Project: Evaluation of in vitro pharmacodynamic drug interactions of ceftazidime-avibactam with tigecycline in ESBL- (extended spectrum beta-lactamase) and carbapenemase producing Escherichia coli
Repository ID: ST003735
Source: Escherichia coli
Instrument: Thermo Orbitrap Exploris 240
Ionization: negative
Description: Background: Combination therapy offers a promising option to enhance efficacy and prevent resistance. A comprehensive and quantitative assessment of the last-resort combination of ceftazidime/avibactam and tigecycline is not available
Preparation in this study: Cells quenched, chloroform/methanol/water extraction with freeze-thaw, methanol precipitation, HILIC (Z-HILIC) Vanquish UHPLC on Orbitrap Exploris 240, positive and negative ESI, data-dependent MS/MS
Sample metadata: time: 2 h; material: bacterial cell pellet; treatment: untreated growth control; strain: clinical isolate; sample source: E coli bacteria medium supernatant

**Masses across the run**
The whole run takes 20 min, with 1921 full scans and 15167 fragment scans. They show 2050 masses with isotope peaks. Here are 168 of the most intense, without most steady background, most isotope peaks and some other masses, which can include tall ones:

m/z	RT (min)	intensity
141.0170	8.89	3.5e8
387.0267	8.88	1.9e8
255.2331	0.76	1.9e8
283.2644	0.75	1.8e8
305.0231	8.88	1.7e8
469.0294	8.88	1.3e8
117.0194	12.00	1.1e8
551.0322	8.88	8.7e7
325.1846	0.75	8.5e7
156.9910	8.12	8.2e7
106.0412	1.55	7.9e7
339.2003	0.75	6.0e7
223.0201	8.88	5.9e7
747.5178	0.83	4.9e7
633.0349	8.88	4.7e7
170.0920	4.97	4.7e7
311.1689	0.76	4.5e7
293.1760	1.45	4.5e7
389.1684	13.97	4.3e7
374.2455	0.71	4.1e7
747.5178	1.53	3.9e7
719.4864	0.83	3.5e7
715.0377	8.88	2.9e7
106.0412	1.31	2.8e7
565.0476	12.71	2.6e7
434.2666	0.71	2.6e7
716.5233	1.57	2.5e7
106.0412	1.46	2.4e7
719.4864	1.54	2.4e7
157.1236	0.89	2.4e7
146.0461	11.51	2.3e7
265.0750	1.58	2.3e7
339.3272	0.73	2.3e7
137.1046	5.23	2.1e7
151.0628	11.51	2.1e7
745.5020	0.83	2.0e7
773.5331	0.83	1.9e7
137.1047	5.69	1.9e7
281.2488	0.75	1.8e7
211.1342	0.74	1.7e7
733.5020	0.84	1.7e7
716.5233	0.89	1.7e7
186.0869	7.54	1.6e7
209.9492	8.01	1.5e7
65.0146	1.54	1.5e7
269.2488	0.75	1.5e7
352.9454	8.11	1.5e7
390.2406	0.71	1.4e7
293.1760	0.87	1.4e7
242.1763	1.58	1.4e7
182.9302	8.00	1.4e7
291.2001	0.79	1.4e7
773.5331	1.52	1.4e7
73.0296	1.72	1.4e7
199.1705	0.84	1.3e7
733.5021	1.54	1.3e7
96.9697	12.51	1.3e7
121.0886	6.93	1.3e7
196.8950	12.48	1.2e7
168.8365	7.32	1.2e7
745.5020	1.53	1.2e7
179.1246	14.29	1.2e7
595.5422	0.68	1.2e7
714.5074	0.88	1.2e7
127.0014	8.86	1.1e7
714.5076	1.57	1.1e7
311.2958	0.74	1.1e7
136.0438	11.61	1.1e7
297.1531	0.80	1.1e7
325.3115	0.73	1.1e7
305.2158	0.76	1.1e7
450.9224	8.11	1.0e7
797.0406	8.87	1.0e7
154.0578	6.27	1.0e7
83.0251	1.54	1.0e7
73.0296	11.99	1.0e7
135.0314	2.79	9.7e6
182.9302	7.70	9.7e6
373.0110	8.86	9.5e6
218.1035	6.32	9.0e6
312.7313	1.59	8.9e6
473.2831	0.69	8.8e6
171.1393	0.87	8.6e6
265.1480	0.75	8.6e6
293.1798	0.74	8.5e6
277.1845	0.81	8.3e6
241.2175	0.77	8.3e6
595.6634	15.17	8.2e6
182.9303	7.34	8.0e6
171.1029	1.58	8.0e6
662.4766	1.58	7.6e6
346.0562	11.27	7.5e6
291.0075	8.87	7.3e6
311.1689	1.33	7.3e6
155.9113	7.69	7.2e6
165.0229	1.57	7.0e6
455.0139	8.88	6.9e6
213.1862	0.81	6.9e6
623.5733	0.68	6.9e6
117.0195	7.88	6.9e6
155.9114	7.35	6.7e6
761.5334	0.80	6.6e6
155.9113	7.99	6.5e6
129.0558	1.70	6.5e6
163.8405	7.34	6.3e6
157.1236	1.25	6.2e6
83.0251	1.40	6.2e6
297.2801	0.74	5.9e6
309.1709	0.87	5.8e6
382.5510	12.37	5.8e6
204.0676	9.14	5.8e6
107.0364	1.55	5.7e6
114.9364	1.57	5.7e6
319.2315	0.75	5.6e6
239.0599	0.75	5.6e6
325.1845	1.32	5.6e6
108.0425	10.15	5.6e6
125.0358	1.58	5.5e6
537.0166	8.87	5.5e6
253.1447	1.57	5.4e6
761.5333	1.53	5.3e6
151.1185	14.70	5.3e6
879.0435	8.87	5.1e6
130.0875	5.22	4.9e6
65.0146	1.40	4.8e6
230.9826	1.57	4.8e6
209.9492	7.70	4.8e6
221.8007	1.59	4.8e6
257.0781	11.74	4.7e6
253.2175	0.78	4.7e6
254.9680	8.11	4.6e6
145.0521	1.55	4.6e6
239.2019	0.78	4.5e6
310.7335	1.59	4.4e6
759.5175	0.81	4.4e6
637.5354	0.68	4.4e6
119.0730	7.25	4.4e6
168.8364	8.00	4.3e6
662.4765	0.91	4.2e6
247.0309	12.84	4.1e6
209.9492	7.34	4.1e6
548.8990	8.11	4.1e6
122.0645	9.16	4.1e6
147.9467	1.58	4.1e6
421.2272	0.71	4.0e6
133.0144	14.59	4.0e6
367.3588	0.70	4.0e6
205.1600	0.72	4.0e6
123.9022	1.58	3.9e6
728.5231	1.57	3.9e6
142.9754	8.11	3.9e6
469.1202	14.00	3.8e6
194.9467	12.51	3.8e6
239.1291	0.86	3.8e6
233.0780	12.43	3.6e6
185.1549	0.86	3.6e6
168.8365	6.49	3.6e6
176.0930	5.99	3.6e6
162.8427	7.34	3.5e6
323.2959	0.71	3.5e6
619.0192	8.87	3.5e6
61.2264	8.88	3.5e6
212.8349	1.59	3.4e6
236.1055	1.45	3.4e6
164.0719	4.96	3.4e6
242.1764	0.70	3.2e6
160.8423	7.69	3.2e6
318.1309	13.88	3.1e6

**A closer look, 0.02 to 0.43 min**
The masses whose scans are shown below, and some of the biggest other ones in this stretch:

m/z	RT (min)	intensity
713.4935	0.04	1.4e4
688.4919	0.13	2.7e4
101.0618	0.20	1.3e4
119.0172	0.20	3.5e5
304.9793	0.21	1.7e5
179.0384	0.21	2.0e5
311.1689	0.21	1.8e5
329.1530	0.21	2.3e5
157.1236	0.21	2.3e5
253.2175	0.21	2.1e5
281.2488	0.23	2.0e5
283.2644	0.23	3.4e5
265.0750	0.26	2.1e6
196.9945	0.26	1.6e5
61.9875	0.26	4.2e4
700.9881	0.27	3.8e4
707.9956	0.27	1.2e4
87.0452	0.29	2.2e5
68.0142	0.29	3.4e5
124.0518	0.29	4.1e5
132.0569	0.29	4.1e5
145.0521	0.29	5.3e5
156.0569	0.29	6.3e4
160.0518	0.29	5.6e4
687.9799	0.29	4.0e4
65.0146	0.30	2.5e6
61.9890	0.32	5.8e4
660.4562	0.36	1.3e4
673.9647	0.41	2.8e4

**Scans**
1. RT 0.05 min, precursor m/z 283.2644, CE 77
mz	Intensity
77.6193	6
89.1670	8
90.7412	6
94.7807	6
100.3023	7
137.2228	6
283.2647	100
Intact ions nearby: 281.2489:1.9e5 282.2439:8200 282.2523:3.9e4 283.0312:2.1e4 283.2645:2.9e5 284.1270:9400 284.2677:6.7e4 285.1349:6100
Composition C18H35O2-; not identified further. This scan alone may not settle the call.

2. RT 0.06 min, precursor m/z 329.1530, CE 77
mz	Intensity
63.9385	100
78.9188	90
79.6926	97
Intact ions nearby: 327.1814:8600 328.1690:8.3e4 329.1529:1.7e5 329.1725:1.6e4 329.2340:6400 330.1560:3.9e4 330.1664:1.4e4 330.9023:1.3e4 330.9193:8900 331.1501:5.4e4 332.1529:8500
Composition C17H26ClO4-; not identified further. This ion alone may not settle the call. Some main peaks are unassigned, so the spectrum may be mixed.

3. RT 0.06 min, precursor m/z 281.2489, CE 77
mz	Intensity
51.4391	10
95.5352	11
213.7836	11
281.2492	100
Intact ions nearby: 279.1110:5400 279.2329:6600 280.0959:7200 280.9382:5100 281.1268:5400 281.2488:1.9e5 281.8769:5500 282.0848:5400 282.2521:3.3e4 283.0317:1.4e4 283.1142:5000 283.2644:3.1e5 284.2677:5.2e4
Composition C18H33O2-; not identified further. This scan alone may not settle the call.

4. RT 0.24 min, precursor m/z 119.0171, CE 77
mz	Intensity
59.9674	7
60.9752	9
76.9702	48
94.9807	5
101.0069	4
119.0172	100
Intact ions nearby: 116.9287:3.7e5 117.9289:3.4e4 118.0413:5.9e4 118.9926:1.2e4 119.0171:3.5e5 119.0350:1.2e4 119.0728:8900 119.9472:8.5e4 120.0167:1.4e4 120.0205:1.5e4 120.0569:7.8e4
Fragment formulas: 101.0069 C4H5OS-, 76.9702 CHO2S-, 60.9752 CHOS-. Best ion formula, uncertain: C4H7O2S-.

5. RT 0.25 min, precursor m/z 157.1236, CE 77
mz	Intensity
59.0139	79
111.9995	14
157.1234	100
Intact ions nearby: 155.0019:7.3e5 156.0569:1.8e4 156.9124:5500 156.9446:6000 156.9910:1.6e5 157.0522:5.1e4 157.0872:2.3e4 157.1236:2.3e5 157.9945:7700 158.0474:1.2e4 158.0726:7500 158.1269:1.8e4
Likely formula C9H18O2 ([M-H]-, ion C9H17O2-). The spectrum may be mixed.

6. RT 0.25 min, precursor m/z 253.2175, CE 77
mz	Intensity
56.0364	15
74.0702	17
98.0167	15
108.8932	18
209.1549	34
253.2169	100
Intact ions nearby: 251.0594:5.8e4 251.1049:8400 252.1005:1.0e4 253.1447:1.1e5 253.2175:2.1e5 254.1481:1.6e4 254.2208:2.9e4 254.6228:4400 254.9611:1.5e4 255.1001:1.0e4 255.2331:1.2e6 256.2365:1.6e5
Tentatively the lipid FA 16:1 (C16H30O2, [M-H]-).

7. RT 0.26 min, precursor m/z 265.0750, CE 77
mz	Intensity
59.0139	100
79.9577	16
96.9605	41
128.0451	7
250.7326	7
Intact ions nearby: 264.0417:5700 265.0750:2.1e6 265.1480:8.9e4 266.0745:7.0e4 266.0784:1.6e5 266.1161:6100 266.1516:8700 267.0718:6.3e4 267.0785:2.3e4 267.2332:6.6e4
Composition C10H17O6S-; not identified further. This scan alone may not settle the call.

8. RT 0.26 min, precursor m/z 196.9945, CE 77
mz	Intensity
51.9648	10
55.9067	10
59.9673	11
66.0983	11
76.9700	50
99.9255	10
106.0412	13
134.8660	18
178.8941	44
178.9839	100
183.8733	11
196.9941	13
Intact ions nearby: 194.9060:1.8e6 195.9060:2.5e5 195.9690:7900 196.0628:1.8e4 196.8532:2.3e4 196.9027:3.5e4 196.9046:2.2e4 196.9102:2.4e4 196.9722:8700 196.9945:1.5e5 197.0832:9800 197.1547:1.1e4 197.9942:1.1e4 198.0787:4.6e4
Reads as inorganic or metal-containing ion.

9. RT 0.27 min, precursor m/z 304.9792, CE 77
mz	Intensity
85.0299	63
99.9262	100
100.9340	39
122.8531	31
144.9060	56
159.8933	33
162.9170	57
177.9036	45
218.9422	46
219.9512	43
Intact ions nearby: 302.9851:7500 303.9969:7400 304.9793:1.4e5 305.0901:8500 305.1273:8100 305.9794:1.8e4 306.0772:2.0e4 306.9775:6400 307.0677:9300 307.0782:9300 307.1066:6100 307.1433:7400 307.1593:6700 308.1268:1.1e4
Reads as inorganic or metal-containing ion.

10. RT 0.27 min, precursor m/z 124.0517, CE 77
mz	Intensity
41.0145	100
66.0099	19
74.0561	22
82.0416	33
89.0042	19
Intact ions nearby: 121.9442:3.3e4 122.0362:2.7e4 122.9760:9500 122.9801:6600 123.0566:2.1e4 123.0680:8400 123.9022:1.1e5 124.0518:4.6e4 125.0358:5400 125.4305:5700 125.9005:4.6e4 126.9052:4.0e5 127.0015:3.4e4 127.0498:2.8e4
Likely formula C5H7N3O ([M-H]-, ion C5H6N3O-). The spectrum may be mixed.

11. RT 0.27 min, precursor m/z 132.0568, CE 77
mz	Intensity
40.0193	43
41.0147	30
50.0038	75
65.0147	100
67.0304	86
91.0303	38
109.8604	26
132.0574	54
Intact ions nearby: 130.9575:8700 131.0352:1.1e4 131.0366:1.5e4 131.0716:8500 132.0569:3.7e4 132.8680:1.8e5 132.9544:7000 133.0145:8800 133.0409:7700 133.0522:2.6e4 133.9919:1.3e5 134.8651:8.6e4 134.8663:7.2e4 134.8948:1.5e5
Likely formula C7H7N3 ([M-H]-, ion C7H6N3-). This scan alone may not settle the call.

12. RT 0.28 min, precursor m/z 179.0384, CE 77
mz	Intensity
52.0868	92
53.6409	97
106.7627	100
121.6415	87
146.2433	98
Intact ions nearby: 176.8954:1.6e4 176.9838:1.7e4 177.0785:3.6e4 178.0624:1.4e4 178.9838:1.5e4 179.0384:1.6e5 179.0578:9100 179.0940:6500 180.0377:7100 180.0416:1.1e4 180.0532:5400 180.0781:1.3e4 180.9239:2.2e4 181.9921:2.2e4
Best ion formula, uncertain: C6H11O4S-. This scan alone may not settle the call. Some main peaks are unassigned, so the spectrum may be mixed.

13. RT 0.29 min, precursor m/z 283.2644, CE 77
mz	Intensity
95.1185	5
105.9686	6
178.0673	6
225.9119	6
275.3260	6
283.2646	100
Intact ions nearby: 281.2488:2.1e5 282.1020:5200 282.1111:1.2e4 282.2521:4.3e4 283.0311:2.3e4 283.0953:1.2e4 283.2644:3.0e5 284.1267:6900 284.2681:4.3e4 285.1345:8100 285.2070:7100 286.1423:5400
Best ion formula, uncertain: C18H35O2-.

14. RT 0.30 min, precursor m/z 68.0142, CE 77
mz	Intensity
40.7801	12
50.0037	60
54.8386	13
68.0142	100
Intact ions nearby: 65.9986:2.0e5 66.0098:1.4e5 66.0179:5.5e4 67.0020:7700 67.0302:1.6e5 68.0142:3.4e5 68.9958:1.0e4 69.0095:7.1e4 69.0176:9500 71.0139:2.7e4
Likely formula C3H3NO ([M-H]-, ion C3H2NO-). This scan alone may not settle the call.

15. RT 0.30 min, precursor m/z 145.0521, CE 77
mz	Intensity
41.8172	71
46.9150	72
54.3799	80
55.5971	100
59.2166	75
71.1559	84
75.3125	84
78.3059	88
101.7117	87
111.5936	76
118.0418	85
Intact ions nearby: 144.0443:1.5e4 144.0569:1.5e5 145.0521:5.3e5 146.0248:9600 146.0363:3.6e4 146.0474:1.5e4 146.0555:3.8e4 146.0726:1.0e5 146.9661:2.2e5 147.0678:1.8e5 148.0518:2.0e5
Likely formula C7H6N4 ([M-H]-, ion C7H5N4-). Some main peaks are unassigned, so the spectrum may be mixed.

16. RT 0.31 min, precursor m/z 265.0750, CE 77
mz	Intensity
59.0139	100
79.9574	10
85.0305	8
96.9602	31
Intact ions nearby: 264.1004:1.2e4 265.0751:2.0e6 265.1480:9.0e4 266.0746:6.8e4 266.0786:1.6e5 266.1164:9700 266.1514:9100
Best ion formula, uncertain: C10H17O6S-. This scan alone may not settle the call.

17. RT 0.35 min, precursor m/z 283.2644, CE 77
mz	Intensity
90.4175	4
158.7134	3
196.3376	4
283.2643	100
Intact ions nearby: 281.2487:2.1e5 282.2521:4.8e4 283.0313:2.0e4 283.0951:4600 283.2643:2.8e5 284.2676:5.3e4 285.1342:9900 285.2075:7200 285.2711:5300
Best ion formula, uncertain: C18H35O2-. This scan alone may not settle the call.

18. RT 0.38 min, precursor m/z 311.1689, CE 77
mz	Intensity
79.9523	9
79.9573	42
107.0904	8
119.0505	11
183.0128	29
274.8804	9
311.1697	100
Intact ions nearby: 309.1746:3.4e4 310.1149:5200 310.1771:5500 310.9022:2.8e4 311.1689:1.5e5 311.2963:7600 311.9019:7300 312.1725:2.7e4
Fragments: 183.0128 C8H7O3S-, 119.0505 C8H7O-. Likely formula C17H28O3S ([M-H]-, ion C17H27O3S-).
Candidates for C17H28O3S [M-H]-, with the chance of each: 4-undecan-3-ylbenzenesulfonic acid, CCCCCCCCC(CC)c1ccc(S(=O)(=O)O)cc1 14%; 4-undecan-2-ylbenzenesulfonic acid, CCCCCCCCCC(C)c1ccc(S(=O)(=O)O)cc1 8%; other 78%

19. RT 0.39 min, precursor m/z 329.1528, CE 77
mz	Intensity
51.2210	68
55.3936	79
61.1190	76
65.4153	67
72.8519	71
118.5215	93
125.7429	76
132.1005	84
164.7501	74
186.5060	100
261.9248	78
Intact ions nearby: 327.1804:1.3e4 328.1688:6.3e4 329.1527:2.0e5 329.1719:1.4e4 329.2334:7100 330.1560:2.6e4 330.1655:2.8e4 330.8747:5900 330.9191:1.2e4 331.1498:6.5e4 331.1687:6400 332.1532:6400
Best ion formula, uncertain: C17H26ClO4-. This scan alone may not settle the call. Some main peaks are unassigned, so the spectrum may be mixed.

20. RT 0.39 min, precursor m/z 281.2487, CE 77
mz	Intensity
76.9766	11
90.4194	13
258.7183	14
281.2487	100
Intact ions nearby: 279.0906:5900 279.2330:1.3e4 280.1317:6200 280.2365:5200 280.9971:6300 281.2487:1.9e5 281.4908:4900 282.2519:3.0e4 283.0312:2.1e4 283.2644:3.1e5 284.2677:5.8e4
Composition C18H33O2-; not identified further. This scan alone may not settle the call.

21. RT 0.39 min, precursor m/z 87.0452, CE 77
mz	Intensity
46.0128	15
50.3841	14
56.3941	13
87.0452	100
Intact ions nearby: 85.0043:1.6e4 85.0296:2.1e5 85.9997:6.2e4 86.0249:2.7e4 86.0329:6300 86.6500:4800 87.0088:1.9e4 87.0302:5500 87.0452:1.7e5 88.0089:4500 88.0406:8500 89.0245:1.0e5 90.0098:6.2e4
Best ion formula, uncertain: C4H7O2-. This scan alone may not settle the call.

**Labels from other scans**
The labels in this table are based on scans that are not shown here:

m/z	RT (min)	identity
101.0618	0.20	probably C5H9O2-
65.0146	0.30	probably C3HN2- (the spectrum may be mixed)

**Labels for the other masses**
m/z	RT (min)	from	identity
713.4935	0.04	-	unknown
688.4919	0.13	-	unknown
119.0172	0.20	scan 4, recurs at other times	tentatively C4H7O2S- (perhaps background, or a peak's tail)
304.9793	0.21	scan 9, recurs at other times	probably an inorganic or metal-containing ion (perhaps background, or a peak's tail)
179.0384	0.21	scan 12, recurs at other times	tentatively C6H11O4S- (the spectrum may be mixed) (perhaps background, or a peak's tail)
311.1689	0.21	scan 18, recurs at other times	probably C17H28O3S [M-H]- (perhaps background, or a peak's tail)
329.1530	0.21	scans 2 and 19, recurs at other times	probably C17H26ClO4- (the spectrum may be mixed) (perhaps background, or a peak's tail)
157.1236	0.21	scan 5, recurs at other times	probably C9H18O2 [M-H]- (the spectrum may be mixed) (perhaps background, or a peak's tail)
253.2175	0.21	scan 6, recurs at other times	tentatively FA 16:1, C16H30O2 [M-H]- (perhaps background, or a peak's tail)
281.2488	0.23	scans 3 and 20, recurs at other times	probably C18H33O2- (perhaps background, or a peak's tail)
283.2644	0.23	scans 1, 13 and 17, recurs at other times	probably C18H35O2- (perhaps background, or a peak's tail)
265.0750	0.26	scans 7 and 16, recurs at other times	probably C10H17O6S- (perhaps background, or a peak's tail)
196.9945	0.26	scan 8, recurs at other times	probably an inorganic or metal-containing ion (perhaps background, or a peak's tail)
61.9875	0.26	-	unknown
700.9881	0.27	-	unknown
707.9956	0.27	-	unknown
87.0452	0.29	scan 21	tentatively C4H7O2-
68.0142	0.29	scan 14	probably C3H3NO [M-H]-
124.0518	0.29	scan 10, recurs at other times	probably C5H7N3O [M-H]- (the spectrum may be mixed) (perhaps background, or a peak's tail)
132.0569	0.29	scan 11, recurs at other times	probably C7H7N3 [M-H]- (perhaps background, or a peak's tail)
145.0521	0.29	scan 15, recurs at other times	probably C7H6N4 [M-H]- (the spectrum may be mixed) (perhaps background, or a peak's tail)
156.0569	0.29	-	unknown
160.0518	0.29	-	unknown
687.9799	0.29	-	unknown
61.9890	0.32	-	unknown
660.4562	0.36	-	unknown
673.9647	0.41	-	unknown